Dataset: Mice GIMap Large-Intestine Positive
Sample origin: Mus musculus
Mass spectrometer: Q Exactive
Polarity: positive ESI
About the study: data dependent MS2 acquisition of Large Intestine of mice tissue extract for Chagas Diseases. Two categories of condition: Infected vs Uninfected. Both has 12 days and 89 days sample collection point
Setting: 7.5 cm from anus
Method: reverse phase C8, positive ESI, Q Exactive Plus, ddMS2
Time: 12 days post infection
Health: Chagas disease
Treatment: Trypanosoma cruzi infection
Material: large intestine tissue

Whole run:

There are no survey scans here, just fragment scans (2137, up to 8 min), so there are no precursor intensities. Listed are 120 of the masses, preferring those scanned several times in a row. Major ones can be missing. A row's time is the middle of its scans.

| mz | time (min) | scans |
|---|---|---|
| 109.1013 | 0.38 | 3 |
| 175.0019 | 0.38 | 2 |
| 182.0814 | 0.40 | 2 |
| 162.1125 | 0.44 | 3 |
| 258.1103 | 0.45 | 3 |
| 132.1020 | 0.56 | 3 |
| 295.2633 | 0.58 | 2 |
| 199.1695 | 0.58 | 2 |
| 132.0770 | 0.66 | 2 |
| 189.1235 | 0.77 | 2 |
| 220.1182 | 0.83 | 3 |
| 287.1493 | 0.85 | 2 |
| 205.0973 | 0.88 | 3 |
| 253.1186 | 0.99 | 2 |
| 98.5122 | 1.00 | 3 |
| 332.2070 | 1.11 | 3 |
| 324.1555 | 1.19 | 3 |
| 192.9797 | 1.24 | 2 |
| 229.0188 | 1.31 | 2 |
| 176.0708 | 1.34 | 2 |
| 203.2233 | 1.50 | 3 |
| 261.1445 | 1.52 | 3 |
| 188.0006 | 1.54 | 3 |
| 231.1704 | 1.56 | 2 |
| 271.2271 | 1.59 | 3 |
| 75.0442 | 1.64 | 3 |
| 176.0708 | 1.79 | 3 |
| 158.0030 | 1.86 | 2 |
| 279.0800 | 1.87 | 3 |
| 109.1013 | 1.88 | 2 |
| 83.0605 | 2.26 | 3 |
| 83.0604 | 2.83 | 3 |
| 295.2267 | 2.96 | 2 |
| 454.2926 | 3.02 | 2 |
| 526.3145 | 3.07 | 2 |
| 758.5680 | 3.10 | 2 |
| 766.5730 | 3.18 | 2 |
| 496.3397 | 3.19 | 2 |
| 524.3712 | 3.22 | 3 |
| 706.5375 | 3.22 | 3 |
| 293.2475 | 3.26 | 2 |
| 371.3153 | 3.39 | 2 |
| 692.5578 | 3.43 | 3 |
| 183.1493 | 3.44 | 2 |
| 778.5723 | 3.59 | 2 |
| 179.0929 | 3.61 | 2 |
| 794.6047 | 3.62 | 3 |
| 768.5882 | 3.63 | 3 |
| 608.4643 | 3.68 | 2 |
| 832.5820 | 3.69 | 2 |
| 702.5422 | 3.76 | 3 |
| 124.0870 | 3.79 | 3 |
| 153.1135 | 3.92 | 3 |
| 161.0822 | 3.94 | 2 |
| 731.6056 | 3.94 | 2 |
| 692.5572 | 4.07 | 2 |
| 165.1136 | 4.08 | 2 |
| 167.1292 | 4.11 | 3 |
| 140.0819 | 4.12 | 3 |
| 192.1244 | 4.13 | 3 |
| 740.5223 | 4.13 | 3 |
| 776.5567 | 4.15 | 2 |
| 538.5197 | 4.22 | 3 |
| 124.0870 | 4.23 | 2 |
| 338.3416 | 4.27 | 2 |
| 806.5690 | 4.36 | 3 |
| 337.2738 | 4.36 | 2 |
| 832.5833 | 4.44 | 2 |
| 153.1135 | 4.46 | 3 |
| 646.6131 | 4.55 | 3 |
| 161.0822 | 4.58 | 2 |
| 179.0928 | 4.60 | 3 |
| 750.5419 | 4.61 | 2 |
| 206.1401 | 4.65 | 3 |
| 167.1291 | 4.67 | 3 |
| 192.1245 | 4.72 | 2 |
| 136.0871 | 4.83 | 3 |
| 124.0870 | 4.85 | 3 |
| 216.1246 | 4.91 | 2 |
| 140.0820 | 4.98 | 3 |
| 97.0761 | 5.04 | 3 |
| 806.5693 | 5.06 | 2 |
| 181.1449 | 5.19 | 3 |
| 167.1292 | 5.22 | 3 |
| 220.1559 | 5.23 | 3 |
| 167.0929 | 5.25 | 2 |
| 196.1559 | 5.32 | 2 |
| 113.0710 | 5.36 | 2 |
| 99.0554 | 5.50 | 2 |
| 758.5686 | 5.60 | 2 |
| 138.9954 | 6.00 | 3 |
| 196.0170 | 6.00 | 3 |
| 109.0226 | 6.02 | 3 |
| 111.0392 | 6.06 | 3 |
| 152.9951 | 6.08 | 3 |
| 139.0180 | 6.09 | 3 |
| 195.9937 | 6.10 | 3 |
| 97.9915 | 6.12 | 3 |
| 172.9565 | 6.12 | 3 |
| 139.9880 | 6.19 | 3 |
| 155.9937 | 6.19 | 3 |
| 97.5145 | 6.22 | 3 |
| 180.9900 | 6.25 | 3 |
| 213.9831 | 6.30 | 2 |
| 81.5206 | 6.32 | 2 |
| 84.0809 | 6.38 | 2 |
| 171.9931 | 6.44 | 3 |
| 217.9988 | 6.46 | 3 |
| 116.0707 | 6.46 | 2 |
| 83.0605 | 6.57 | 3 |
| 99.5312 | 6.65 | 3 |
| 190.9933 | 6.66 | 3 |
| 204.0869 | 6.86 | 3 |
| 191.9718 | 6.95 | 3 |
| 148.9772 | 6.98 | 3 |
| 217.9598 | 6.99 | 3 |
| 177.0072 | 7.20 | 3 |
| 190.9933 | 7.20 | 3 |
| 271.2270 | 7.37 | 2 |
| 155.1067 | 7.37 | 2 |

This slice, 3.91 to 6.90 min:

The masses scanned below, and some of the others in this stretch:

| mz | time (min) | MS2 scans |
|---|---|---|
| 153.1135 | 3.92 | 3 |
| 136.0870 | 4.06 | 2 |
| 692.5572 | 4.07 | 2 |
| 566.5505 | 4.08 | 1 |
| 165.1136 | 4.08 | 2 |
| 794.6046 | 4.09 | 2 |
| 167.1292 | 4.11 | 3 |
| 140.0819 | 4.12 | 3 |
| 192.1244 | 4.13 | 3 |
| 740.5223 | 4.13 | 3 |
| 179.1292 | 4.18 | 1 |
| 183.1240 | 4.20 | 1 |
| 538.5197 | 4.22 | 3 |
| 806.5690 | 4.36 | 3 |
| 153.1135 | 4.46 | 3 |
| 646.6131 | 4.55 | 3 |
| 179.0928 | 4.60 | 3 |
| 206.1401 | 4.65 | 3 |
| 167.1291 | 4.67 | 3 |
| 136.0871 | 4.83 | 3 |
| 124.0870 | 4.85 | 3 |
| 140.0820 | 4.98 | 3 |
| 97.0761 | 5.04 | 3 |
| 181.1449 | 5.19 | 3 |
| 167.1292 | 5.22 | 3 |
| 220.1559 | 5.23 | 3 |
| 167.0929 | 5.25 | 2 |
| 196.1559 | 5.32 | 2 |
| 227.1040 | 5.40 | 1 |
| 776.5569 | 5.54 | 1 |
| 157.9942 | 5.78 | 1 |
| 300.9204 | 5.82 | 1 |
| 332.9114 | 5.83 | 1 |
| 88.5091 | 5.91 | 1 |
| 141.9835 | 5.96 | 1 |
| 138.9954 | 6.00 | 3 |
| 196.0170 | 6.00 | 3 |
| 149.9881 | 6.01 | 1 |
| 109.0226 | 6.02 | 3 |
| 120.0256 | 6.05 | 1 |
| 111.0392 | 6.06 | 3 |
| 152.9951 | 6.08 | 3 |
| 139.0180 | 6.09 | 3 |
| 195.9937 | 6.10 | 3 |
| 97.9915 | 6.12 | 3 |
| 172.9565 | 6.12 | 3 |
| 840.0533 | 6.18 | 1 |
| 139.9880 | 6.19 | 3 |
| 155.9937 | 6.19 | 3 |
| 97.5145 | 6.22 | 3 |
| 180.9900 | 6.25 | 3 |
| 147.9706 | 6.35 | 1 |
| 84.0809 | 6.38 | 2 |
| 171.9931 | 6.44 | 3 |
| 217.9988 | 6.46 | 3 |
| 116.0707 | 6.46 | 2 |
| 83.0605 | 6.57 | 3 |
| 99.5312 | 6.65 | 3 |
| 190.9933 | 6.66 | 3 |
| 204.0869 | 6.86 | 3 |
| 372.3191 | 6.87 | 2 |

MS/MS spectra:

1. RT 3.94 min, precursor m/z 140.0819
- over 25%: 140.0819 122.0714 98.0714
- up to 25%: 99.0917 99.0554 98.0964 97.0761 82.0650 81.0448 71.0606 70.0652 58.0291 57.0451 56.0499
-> C6H10N3O+; most likely C6H9N3O as [M+H]+. No structure assigned. Confidence 0.85.
Peaks:
140.0819 C6H10N3O+ (precursor)
122.0714 C6H8N3+ (loss of H2O)
99.0554 C4H7N2O+ (loss of C2H3N)
98.0714 C4H8N3+ (loss of C2H2O)
82.0650 C5H8N+ (loss of CH2N2O)
81.0448 C4H5N2+ (loss of C2H5NO)
71.0606 C3H7N2+ (loss of C3H3NO)
70.0652 C4H8N+ (loss of C2H2N2O)
58.0291 C2H4NO+ (loss of C4H6N2)
57.0451 C2H5N2+ (loss of C4H5NO)
56.0499 C3H6N+ (loss of C3H4N2O)

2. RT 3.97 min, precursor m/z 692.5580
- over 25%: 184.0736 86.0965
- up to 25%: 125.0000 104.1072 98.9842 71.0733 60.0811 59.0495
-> Level 3: PC O-30:0 | C38H78NO7P | [M+H]+. Sum composition; the individual chains are not resolved.
Peaks:
184.0736 C5H15NO4P+
125.0000 C2H6O4P+
86.0965 C5H12N+
60.0811 C3H10N+

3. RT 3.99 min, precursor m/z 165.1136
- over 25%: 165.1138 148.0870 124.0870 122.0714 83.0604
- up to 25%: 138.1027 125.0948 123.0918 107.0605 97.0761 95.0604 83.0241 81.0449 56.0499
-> The ion is C8H13N4+. Confidence 1.00.
Peaks:
165.1138 C8H13N4+ (precursor)
148.0870 C8H10N3+ (loss of NH3)
138.1027 C7H12N3+ (loss of HCN)
124.0870 C6H10N3+ (loss of C2H3N)
123.0918 C7H11N2+ (loss of CH2N2)
122.0714 C6H8N3+ (loss of C2H5N)
107.0605 C6H7N2+ (loss of C2H6N2)
97.0761 C5H9N2+ (loss of C3H4N2)
95.0604 C5H7N2+ (loss of C3H6N2)
83.0604 C4H7N2+ (loss of C4H6N2)
81.0449 C4H5N2+ (loss of C4H8N2)
56.0499 C3H6N+

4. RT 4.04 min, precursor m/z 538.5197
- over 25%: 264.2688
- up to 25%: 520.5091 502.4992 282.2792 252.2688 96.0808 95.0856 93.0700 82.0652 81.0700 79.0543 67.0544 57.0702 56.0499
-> Level 3: Cer 18:1;O2/16:0 | C34H67NO3 | [M+H]+.
Peaks:
520.5091 C34H66NO2+ (loss of H2O)
282.2792 C18H36NO+
264.2688 C18H34N+
252.2688 C17H34N+
82.0652 C5H8N+
67.0544 C5H7+

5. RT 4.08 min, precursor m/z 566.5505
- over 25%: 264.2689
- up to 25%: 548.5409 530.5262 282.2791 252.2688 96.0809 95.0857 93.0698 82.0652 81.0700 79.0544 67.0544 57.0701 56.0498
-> ceramide; Cer 18:1;O2/18:0; C36H71NO3; [M+H]+. Double-bond positions are not determined.
Peaks:
548.5409 C36H70NO2+ (loss of H2O)
282.2791 C18H36NO+
264.2689 C18H34N+
252.2688 C17H34N+
96.0809 C6H10N+
95.0857 C7H11+
82.0652 C5H8N+
81.0700 C6H9+
67.0544 C5H7+
56.0498 C3H6N+

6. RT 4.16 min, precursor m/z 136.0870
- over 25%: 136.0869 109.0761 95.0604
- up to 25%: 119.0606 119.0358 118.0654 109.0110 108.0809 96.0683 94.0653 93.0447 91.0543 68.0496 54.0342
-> The ion is C7H10N3+. Confidence 1.00.
Peaks:
136.0869 C7H10N3+ (precursor)
119.0606 C7H7N2+ (loss of NH3)
109.0761 C6H9N2+ (loss of HCN)
95.0604 C5H7N2+ (loss of C2H3N)
94.0653 C6H8N+ (loss of CH2N2)
93.0447 C5H5N2+ (loss of C2H5N)
68.0496 C4H6N+ (loss of C3H4N2)
54.0342 C3H4N+ (loss of C4H6N2)

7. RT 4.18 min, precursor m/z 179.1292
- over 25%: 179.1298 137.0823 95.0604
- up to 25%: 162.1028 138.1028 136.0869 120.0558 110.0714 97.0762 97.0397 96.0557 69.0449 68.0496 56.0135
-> The ion is C9H15N4+. Confidence 1.00.
Peaks:
179.1298 C9H15N4+ (precursor)
162.1028 C9H12N3+ (loss of NH3)
138.1028 C7H12N3+ (loss of C2H3N)
137.0823 C6H9N4+ (loss of C3H6)
136.0869 C7H10N3+ (loss of C2H5N)
120.0558 C6H6N3+ (loss of C3H9N)
110.0714 C5H8N3+ (loss of C4H7N)
97.0762 C5H9N2+ (loss of C4H6N2)
96.0557 C4H6N3+ (loss of C5H9N)
95.0604 C5H7N2+ (loss of C4H8N2)
69.0449 C3H5N2+
68.0496 C4H6N+

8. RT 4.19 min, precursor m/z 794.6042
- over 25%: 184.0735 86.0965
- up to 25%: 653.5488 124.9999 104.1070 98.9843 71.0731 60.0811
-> [M+H]+ of PC O-38:5, C46H84NO7P (rule-based lipid annotation).
Peaks:
184.0735 C5H15NO4P+
124.9999 C2H6O4P+
86.0965 C5H12N+
60.0811 C3H10N+

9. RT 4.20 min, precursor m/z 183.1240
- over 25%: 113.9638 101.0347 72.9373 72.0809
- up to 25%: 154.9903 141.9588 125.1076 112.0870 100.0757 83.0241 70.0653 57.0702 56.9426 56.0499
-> The ion is C8H15N4O+. This ion alone may not settle the call.

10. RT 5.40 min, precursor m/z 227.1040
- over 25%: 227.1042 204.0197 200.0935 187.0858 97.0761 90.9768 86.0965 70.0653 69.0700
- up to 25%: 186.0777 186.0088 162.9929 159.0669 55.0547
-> Precursor loses HCN to 200.0935. By mass alone: 159.0669 C8H7N4+, 97.0761 C5H9N2+, 86.0965 C5H12N+, 70.0653 C4H8N+, 69.0700 C5H9+, 55.0547 C4H7+. Often a marker: 86.0965 (leucine or isoleucine immonium), 70.0653 (proline immonium); isomers are possible.

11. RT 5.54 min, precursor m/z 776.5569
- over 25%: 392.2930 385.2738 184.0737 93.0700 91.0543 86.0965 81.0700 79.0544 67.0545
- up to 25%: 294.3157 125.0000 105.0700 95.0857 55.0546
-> Ion formula probably C45H79NO7P+. Confidence 0.85. Likely class: Glycerophospholipids.
Peaks:
392.2930 C20H43NO4P+
385.2738 C25H37O3+
294.3157 C20H40N+
184.0737 C5H15NO4P+
125.0000 C2H6O4P+
105.0700 C8H9+
95.0857 C7H11+
93.0700 C7H9+
91.0543 C7H7+
86.0965 C5H12N+
81.0700 C6H9+
79.0544 C6H7+
67.0545 C5H7+
55.0546 C4H7+

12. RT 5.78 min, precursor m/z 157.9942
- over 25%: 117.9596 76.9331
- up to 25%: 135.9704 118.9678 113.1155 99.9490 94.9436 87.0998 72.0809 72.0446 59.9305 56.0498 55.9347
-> Likely inorganic or metal-containing ion. A better scan would help confirm this. Confidence 0.78.

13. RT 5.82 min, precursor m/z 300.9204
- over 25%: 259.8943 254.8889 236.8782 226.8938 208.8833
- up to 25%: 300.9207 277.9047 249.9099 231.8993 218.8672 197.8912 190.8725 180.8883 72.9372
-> Likely inorganic or metal-containing ion. Confidence 0.80.

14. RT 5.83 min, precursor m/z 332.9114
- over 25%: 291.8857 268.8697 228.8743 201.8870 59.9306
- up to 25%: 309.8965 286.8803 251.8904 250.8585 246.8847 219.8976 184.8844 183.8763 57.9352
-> Likely inorganic or metal-containing ion. Confidence 0.80.

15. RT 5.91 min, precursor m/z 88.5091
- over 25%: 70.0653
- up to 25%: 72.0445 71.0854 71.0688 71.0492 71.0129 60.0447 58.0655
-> No confident match or formula.

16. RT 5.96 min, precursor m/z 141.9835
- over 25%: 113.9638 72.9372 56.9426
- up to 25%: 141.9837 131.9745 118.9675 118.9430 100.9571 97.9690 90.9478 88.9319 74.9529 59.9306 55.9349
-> Likely inorganic or metal-containing ion. Confidence 0.80.

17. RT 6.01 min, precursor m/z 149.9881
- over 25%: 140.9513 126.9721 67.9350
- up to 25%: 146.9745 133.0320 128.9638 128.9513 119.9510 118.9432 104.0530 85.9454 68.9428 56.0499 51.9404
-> Likely inorganic or metal-containing ion. Confidence 0.80.

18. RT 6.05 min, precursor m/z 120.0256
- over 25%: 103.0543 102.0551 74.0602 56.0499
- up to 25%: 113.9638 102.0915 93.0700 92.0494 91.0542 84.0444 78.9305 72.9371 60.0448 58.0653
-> No confident match or formula.

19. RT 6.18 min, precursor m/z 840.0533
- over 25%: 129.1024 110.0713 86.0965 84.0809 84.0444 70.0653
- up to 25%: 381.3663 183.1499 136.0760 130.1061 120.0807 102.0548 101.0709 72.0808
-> By mass alone: 136.0760 C8H10NO+, 129.1024 C6H13N2O+, 120.0807 C8H10N+, 110.0713 C5H8N3+, 102.0548 C4H8NO2+, 86.0965 C5H12N+, 84.0809 C5H10N+, 84.0444 C4H6NO+, 72.0808 C4H10N+, 70.0653 C4H8N+. Often a marker: 120.0807 (phenylalanine immonium), 110.0713 (histidine immonium), 86.0965 (leucine or isoleucine immonium); isomers are possible.

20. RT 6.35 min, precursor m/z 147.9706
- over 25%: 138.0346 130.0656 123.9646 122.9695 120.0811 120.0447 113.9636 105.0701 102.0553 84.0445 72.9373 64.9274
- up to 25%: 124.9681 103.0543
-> Likely inorganic or metal-containing ion. A better scan would help confirm this. Confidence 0.78.

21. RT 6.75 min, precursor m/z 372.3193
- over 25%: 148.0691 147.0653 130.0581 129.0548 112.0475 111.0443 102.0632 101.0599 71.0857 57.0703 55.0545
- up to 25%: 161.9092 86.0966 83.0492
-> By mass alone: 147.0653 C6H11O4+, 129.0548 C6H9O3+, 111.0443 C6H7O2+, 101.0599 C5H9O2+, 86.0966 C5H12N+, 83.0492 C5H7O+, 71.0857 C5H11+, 57.0703 C4H9+, 55.0545 C4H7+. Often a marker: 86.0966 (leucine or isoleucine immonium); isomers are possible.

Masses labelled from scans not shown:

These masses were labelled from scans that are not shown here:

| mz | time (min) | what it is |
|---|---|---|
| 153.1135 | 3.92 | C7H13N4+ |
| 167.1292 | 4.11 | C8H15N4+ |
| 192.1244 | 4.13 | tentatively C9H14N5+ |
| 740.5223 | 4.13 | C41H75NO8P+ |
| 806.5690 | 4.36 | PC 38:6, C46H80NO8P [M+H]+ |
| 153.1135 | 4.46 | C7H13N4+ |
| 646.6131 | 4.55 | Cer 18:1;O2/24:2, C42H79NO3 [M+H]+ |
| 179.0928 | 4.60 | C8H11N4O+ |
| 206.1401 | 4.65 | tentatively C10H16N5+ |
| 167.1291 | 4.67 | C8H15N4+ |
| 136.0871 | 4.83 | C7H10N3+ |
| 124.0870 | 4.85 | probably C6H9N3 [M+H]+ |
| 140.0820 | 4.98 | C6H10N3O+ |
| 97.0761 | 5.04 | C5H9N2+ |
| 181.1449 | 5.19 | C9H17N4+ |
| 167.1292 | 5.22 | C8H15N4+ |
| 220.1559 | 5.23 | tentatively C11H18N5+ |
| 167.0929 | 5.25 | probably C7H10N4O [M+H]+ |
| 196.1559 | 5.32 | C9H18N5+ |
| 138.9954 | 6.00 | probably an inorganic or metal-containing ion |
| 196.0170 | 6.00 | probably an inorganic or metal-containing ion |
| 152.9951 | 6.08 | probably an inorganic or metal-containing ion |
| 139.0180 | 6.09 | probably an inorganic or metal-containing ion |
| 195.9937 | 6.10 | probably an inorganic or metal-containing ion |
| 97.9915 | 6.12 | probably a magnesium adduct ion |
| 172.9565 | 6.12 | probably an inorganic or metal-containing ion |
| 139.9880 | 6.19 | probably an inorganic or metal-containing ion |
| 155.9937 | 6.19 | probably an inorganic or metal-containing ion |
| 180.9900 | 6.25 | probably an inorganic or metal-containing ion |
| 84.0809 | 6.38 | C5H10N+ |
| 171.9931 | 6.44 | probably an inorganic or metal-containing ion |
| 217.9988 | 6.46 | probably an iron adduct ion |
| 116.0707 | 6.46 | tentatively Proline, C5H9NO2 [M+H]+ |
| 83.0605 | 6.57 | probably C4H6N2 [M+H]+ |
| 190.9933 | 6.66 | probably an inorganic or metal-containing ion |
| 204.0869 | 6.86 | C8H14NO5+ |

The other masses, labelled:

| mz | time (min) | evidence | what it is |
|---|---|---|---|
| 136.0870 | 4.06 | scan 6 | C7H10N3+ |
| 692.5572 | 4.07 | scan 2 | PC O-30:0, C38H78NO7P [M+H]+ |
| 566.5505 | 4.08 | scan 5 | Cer 18:1;O2/18:0, C36H71NO3 [M+H]+ |
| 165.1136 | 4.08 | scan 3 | C8H13N4+ |
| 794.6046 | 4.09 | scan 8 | PC O-38:5, C46H84NO7P [M+H]+ |
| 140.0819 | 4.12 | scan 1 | probably C6H9N3O [M+H]+ |
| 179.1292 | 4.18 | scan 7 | C9H15N4+ |
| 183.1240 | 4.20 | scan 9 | probably C8H15N4O+ |
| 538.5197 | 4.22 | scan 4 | Cer 18:1;O2/16:0, C34H67NO3 [M+H]+ |
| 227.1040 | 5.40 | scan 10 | unassigned |
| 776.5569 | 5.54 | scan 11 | tentatively C45H79NO7P+ |
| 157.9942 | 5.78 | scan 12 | probably an inorganic or metal-containing ion |
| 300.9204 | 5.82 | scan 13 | probably an inorganic or metal-containing ion |
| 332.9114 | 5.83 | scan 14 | probably an inorganic or metal-containing ion |
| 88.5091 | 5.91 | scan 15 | unassigned |
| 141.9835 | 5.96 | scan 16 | probably an inorganic or metal-containing ion |
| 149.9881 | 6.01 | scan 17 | probably an inorganic or metal-containing ion |
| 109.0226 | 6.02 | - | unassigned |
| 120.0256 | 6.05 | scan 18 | unassigned |
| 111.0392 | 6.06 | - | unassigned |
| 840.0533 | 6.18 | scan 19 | unassigned |
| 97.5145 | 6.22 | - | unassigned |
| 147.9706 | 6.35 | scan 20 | probably an inorganic or metal-containing ion |
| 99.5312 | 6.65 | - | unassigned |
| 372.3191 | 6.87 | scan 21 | unassigned |